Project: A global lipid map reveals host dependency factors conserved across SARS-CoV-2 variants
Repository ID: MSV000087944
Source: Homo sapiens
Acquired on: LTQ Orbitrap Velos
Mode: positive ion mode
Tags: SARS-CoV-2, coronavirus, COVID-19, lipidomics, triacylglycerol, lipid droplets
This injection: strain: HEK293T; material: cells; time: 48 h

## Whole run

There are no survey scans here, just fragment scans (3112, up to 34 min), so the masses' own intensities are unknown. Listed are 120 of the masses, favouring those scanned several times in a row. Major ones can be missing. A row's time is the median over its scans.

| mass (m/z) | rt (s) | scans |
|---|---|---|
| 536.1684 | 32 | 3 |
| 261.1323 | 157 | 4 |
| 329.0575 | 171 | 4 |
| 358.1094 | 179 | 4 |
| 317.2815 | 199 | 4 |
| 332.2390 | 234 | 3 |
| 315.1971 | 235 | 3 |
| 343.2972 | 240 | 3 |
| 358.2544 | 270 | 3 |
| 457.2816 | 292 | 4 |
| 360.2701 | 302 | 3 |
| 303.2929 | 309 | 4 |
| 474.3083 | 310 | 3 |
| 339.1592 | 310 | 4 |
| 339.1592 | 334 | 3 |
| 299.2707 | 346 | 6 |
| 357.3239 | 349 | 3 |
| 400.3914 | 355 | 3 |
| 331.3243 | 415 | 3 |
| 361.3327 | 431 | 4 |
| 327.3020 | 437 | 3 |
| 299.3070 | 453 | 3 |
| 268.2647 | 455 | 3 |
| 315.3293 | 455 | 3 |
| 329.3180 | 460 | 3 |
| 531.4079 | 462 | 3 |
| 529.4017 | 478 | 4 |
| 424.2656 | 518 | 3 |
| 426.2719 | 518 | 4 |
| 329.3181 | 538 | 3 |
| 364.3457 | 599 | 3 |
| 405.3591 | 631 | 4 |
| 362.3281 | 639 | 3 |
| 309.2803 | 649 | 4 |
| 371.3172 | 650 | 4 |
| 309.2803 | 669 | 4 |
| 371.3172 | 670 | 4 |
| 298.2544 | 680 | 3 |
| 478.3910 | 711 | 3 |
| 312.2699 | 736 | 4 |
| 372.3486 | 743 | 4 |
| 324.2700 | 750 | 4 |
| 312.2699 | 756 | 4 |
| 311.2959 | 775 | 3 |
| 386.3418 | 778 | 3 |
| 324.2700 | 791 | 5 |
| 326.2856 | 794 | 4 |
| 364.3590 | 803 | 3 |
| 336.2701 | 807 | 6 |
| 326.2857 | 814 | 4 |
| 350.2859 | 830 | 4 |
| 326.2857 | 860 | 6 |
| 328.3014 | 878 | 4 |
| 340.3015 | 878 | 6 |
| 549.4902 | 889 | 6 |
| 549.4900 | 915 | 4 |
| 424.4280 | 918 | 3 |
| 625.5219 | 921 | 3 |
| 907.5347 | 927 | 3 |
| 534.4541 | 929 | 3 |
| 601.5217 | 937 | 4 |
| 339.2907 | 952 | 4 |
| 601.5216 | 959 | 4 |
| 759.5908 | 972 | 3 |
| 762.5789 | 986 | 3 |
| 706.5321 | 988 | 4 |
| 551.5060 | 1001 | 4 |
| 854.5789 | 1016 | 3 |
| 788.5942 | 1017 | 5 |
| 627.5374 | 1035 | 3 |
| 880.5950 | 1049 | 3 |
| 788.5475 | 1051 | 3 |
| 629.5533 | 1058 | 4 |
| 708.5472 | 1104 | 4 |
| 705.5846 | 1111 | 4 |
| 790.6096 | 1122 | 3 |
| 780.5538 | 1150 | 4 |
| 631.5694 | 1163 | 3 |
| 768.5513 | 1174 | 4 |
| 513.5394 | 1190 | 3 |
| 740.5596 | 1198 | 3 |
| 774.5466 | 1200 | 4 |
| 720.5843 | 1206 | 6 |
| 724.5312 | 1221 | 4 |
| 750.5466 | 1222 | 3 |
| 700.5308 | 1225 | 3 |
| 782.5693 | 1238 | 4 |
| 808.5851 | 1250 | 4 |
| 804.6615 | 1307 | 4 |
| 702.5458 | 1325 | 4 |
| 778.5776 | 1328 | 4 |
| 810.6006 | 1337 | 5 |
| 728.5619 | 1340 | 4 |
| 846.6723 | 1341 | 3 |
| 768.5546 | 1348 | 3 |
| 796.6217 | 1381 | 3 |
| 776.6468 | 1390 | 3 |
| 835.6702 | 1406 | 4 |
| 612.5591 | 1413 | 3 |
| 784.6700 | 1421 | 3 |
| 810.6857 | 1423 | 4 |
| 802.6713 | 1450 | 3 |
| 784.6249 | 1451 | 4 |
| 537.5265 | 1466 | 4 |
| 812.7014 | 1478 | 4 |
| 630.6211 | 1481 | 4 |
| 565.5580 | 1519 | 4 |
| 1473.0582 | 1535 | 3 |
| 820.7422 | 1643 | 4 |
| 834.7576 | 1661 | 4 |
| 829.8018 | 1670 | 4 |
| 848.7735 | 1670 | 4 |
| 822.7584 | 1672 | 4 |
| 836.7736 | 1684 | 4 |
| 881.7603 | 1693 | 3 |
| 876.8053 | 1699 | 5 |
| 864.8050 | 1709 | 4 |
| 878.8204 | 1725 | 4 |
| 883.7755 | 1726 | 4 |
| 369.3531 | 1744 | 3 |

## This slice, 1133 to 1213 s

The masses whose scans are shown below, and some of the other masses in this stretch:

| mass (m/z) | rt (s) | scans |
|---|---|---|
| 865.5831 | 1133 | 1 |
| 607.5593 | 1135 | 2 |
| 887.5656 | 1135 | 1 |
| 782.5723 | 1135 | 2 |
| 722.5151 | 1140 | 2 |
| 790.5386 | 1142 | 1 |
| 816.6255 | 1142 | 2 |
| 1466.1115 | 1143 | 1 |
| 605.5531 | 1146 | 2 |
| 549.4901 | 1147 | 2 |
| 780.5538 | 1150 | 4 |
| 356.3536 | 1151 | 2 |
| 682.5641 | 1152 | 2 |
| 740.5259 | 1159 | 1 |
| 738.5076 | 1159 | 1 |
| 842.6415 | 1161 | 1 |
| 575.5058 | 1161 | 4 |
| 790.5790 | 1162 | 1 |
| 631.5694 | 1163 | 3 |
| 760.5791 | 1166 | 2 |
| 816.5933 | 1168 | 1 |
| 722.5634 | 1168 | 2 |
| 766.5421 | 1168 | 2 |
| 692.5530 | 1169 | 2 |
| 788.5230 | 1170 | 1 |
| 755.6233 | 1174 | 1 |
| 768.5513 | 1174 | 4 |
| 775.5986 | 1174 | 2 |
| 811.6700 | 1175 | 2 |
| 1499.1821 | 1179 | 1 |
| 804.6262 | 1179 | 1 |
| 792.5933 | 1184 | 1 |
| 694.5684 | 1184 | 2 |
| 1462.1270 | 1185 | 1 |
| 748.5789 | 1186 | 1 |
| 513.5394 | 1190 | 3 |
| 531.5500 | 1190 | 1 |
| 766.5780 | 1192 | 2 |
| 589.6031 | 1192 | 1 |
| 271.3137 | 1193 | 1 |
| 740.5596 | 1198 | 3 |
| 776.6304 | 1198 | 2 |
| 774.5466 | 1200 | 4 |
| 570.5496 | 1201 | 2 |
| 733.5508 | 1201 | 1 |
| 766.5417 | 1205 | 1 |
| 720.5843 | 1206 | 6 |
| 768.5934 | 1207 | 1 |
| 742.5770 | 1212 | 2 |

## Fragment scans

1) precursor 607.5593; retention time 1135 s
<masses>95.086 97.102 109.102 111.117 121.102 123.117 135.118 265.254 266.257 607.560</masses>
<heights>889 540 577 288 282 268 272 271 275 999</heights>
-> Ion formula probably C39H73O4+.

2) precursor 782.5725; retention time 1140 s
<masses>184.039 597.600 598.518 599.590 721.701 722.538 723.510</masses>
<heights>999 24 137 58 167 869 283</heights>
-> A weak lead: PC 36:4, C44H80NO8P, [M+H]+. Some main peaks are unassigned, so the spectrum may be mixed.

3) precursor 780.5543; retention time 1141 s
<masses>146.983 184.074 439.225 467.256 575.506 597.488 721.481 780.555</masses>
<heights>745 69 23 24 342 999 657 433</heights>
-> Losses from the precursor: C3H9N to 721.481. Fragments: 721.481 C39H71NaO8P+, 146.983 C2H5NaO4P+. C42H80NNaO8P+; most likely C42H80NO8P as [M+Na]+. No structure assigned.

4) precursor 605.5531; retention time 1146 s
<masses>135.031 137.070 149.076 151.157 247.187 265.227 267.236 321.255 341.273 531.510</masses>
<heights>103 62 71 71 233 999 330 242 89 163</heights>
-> Ion formula probably C39H73O4+. A better scan would help confirm this. Some main peaks are unassigned, so the spectrum may be mixed.

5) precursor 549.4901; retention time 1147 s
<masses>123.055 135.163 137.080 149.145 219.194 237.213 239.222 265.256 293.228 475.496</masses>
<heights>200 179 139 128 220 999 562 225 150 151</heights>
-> The ion is C35H65O4+. A better scan would help confirm this. Some main peaks are unassigned, so the spectrum may be mixed.

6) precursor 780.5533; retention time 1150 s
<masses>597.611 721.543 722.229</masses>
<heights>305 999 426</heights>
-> Ion formula probably C42H80NNaO8P+.

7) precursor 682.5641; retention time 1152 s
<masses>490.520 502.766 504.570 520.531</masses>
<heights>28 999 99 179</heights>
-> Reads as inorganic or metal-containing ion. A better scan would help confirm this.

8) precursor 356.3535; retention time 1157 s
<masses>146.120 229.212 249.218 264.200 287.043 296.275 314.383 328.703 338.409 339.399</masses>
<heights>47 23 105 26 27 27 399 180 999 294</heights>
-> Ion formula probably C22H46NO2+. Some main peaks are unassigned, so the spectrum may be mixed.

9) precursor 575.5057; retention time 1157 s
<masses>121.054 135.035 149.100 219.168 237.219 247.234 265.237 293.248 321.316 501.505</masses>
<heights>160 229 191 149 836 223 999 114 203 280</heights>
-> Losses from the precursor: C2H2O3 to 501.505. Fragment formulas: 501.505 C35H65O+, 321.316 C22H41O+. Ion formula probably C37H67O4+. Some main peaks are unassigned, so the spectrum may be mixed.

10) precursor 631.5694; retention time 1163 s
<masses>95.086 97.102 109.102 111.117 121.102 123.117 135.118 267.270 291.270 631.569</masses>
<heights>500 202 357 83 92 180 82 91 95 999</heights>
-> Peaks explained: 109.102 C8H13+, 97.102 C7H13+, 95.086 C7H11+. Ion formula probably C41H75O4+.

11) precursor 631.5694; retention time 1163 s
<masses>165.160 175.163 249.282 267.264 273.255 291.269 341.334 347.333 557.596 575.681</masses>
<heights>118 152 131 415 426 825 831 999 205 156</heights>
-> Fragments: 347.333 C24H43O+, 291.269 C20H35O+. Ion formula probably C41H75O4+.

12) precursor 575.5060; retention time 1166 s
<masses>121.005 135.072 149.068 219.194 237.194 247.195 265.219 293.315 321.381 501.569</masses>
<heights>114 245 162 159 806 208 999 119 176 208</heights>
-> Ion formula probably C37H67O4+. A better scan would help confirm this. Some main peaks are unassigned, so the spectrum may be mixed.

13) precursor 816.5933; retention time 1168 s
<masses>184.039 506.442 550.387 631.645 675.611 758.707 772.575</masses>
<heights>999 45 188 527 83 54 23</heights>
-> Ion formula probably C48H83NO7P+. A better scan would help confirm this.

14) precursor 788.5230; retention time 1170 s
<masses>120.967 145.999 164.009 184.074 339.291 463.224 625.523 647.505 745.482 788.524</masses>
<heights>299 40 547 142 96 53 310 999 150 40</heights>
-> Losses from the precursor: C2H8NO4P to 647.505. Assigned ions: 745.482 C41H71NaO8P+, 625.523 C41H69O4+, 463.224 C23H37NaO6P+, 339.291 C21H39O3+, 164.009 C2H8NNaO4P+, 145.999 C2H6NNaO3P+. Ion formula probably C43H76NNaO8P+.

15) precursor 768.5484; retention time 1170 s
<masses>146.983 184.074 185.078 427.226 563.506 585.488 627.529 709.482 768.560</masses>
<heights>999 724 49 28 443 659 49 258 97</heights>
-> Ion formula probably C43H77NO8P+. What was isolated is the M+2 isotope of that ion.

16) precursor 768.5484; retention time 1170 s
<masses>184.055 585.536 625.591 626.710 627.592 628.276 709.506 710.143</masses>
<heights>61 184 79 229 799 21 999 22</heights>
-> Probably PE 38:5, C43H76NO8P, as [M+H]+. What was isolated is the M+2 isotope of that ion.

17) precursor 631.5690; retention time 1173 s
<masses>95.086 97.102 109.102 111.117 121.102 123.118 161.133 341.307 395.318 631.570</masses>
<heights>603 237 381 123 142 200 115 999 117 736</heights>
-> C41H75O4+; most likely C41H76O5 as [M+H-H2O]+. No structure assigned.

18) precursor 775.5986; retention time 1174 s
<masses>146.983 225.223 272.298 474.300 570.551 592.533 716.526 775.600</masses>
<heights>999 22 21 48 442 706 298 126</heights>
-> Losses from the precursor: C3H9N to 716.526. Ion formula probably C42H84N2O8P+. A better scan would help confirm this.

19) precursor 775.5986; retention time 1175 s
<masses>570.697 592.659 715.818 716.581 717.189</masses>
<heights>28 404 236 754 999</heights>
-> Ion formula probably C42H84N2O8P+. Some main peaks are unassigned, so the spectrum may be mixed.

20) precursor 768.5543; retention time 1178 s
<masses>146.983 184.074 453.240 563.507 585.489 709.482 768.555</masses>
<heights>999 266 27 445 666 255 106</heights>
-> Losses from the precursor: C3H9N to 709.482. Fragment formulas: 709.482 C38H71NaO8P+, 563.507 C36H67O4+, 146.983 C2H5NaO4P+. C41H80NNaO8P+; most likely C41H80NO8P as [M+Na]+. No structure assigned.

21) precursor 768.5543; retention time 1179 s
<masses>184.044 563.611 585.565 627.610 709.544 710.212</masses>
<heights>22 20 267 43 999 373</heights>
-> Ion formula probably C41H80NNaO8P+. A better scan would help confirm this.

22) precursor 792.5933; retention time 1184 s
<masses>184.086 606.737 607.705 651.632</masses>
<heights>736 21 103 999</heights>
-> Ion formula probably C46H83NO7P+. A better scan would help confirm this.

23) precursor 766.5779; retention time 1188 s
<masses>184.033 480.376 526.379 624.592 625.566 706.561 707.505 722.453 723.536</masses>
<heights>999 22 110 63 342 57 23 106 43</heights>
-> Ion formula probably C44H81NO7P+.

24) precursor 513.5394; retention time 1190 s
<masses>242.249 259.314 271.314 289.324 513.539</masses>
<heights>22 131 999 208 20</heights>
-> Reads as inorganic or metal-containing ion. A better scan would help confirm this.

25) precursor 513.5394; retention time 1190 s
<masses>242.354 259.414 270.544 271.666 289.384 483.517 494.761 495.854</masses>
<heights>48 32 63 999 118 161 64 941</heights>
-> Reads as inorganic or metal-containing ion. A better scan would help confirm this.

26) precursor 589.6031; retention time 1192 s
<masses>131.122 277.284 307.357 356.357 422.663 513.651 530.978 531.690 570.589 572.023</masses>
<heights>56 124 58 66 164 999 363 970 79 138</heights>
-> Reads as inorganic or metal-containing ion.

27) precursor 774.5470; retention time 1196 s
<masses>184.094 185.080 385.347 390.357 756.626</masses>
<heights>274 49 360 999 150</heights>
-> Ion formula probably C45H77NO7P+. A better scan would help confirm this.

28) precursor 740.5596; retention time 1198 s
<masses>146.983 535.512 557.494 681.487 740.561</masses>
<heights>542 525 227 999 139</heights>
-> Losses from the precursor: C3H9N to 681.487. A weak lead: PC O-32:1, C40H80NO7P, [M+Na]+.

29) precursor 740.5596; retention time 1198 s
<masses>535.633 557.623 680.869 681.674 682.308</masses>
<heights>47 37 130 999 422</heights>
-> Ion formula probably C40H80NNaO7P+. A better scan would help confirm this. Some main peaks are unassigned, so the spectrum may be mixed.

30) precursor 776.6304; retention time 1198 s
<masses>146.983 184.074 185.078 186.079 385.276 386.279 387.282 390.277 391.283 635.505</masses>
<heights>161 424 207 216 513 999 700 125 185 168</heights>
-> No annotation.

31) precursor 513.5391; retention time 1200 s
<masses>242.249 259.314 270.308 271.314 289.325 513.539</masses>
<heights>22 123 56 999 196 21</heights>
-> Reads as inorganic or metal-containing ion. A better scan would help confirm this.

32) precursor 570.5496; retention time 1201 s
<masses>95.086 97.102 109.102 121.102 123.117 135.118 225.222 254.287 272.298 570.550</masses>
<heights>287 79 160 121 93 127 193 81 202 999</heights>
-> Small ions: 135.118 C10H15+, 123.117 C9H15+, 121.102 C9H13+, 109.102 C8H13+, 95.086 C7H11+.

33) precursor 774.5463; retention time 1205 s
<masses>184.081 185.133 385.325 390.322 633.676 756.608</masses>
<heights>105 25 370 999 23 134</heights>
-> Ion formula probably C45H77NO7P+. A better scan would help confirm this.

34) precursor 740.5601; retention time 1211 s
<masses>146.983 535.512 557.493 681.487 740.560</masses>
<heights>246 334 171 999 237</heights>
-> Losses from the precursor: C3H9N to 681.487. Peaks explained: 681.487 C37H71NaO7P+, 535.512 C35H67O3+, 146.983 C2H5NaO4P+. A weak lead: PC O-32:1, C40H80NO7P, [M+Na]+.

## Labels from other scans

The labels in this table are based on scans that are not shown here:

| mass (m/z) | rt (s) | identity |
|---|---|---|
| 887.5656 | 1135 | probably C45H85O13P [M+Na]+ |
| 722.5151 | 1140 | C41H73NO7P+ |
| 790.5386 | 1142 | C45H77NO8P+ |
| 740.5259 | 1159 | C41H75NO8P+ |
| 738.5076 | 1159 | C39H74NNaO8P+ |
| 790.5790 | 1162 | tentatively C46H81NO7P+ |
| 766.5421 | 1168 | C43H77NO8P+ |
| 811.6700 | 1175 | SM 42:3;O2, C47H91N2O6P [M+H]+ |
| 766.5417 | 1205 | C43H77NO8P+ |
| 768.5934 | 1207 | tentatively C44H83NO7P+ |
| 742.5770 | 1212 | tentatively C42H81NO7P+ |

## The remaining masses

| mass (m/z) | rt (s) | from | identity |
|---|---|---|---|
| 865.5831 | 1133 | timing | probably [M+H]+ of the molecule that gives 887.5656 (C45H85O13P) |
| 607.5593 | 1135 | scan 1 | perhaps an isotope peak of C39H73O4+ |
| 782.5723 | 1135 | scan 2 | tentatively PC 36:4, C44H80NO8P [M+H]+ (the spectrum may be mixed) |
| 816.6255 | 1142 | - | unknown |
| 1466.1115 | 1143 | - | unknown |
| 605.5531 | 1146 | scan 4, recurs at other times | tentatively C39H73O4+ (the spectrum may be mixed) (perhaps background, or a peak's tail) |
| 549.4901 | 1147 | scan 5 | probably C35H65O4+ (the spectrum may be mixed) |
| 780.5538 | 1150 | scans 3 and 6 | probably C42H80NO8P [M+Na]+ |
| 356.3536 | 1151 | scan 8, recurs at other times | tentatively C22H46NO2+ (the spectrum may be mixed) (perhaps background, or a peak's tail) |
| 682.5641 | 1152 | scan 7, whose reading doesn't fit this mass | unknown |
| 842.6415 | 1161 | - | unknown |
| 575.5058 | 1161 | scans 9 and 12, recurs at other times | tentatively C37H67O4+ (the spectrum may be mixed) (perhaps background, or a peak's tail) |
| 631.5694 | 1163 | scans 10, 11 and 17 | probably C41H76O5 [M+H-H2O]+ |
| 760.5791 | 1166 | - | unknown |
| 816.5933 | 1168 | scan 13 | tentatively C48H83NO7P+ |
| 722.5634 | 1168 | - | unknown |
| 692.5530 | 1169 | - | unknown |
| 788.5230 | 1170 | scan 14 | tentatively C43H76NNaO8P+ |
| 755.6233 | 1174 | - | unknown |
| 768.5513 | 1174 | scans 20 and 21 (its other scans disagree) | probably C41H80NO8P [M+Na]+ |
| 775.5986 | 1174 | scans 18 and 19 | tentatively C42H84N2O8P+ |
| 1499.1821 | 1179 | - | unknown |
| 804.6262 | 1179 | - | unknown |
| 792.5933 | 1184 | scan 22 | tentatively C46H83NO7P+ |
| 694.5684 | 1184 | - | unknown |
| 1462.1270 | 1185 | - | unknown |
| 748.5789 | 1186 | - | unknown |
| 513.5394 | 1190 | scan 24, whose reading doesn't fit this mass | unknown |
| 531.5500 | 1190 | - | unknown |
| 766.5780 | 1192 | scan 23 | tentatively C44H81NO7P+ |
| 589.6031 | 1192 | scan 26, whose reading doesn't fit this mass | unknown |
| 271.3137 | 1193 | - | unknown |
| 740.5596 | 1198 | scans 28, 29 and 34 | tentatively PC O-32:1, C40H80NO7P [M+Na]+ |
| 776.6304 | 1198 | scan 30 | unknown |
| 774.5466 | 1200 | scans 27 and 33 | tentatively C45H77NO7P+ |
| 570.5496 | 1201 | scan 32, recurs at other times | unknown (perhaps background, or a peak's tail) |
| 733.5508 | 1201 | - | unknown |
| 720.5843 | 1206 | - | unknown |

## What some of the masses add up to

- At 1135 s, 2 masses probably come from one molecule, C45H85O13P: 887.5656 [M+Na]+ and 865.5831 [M+H]+.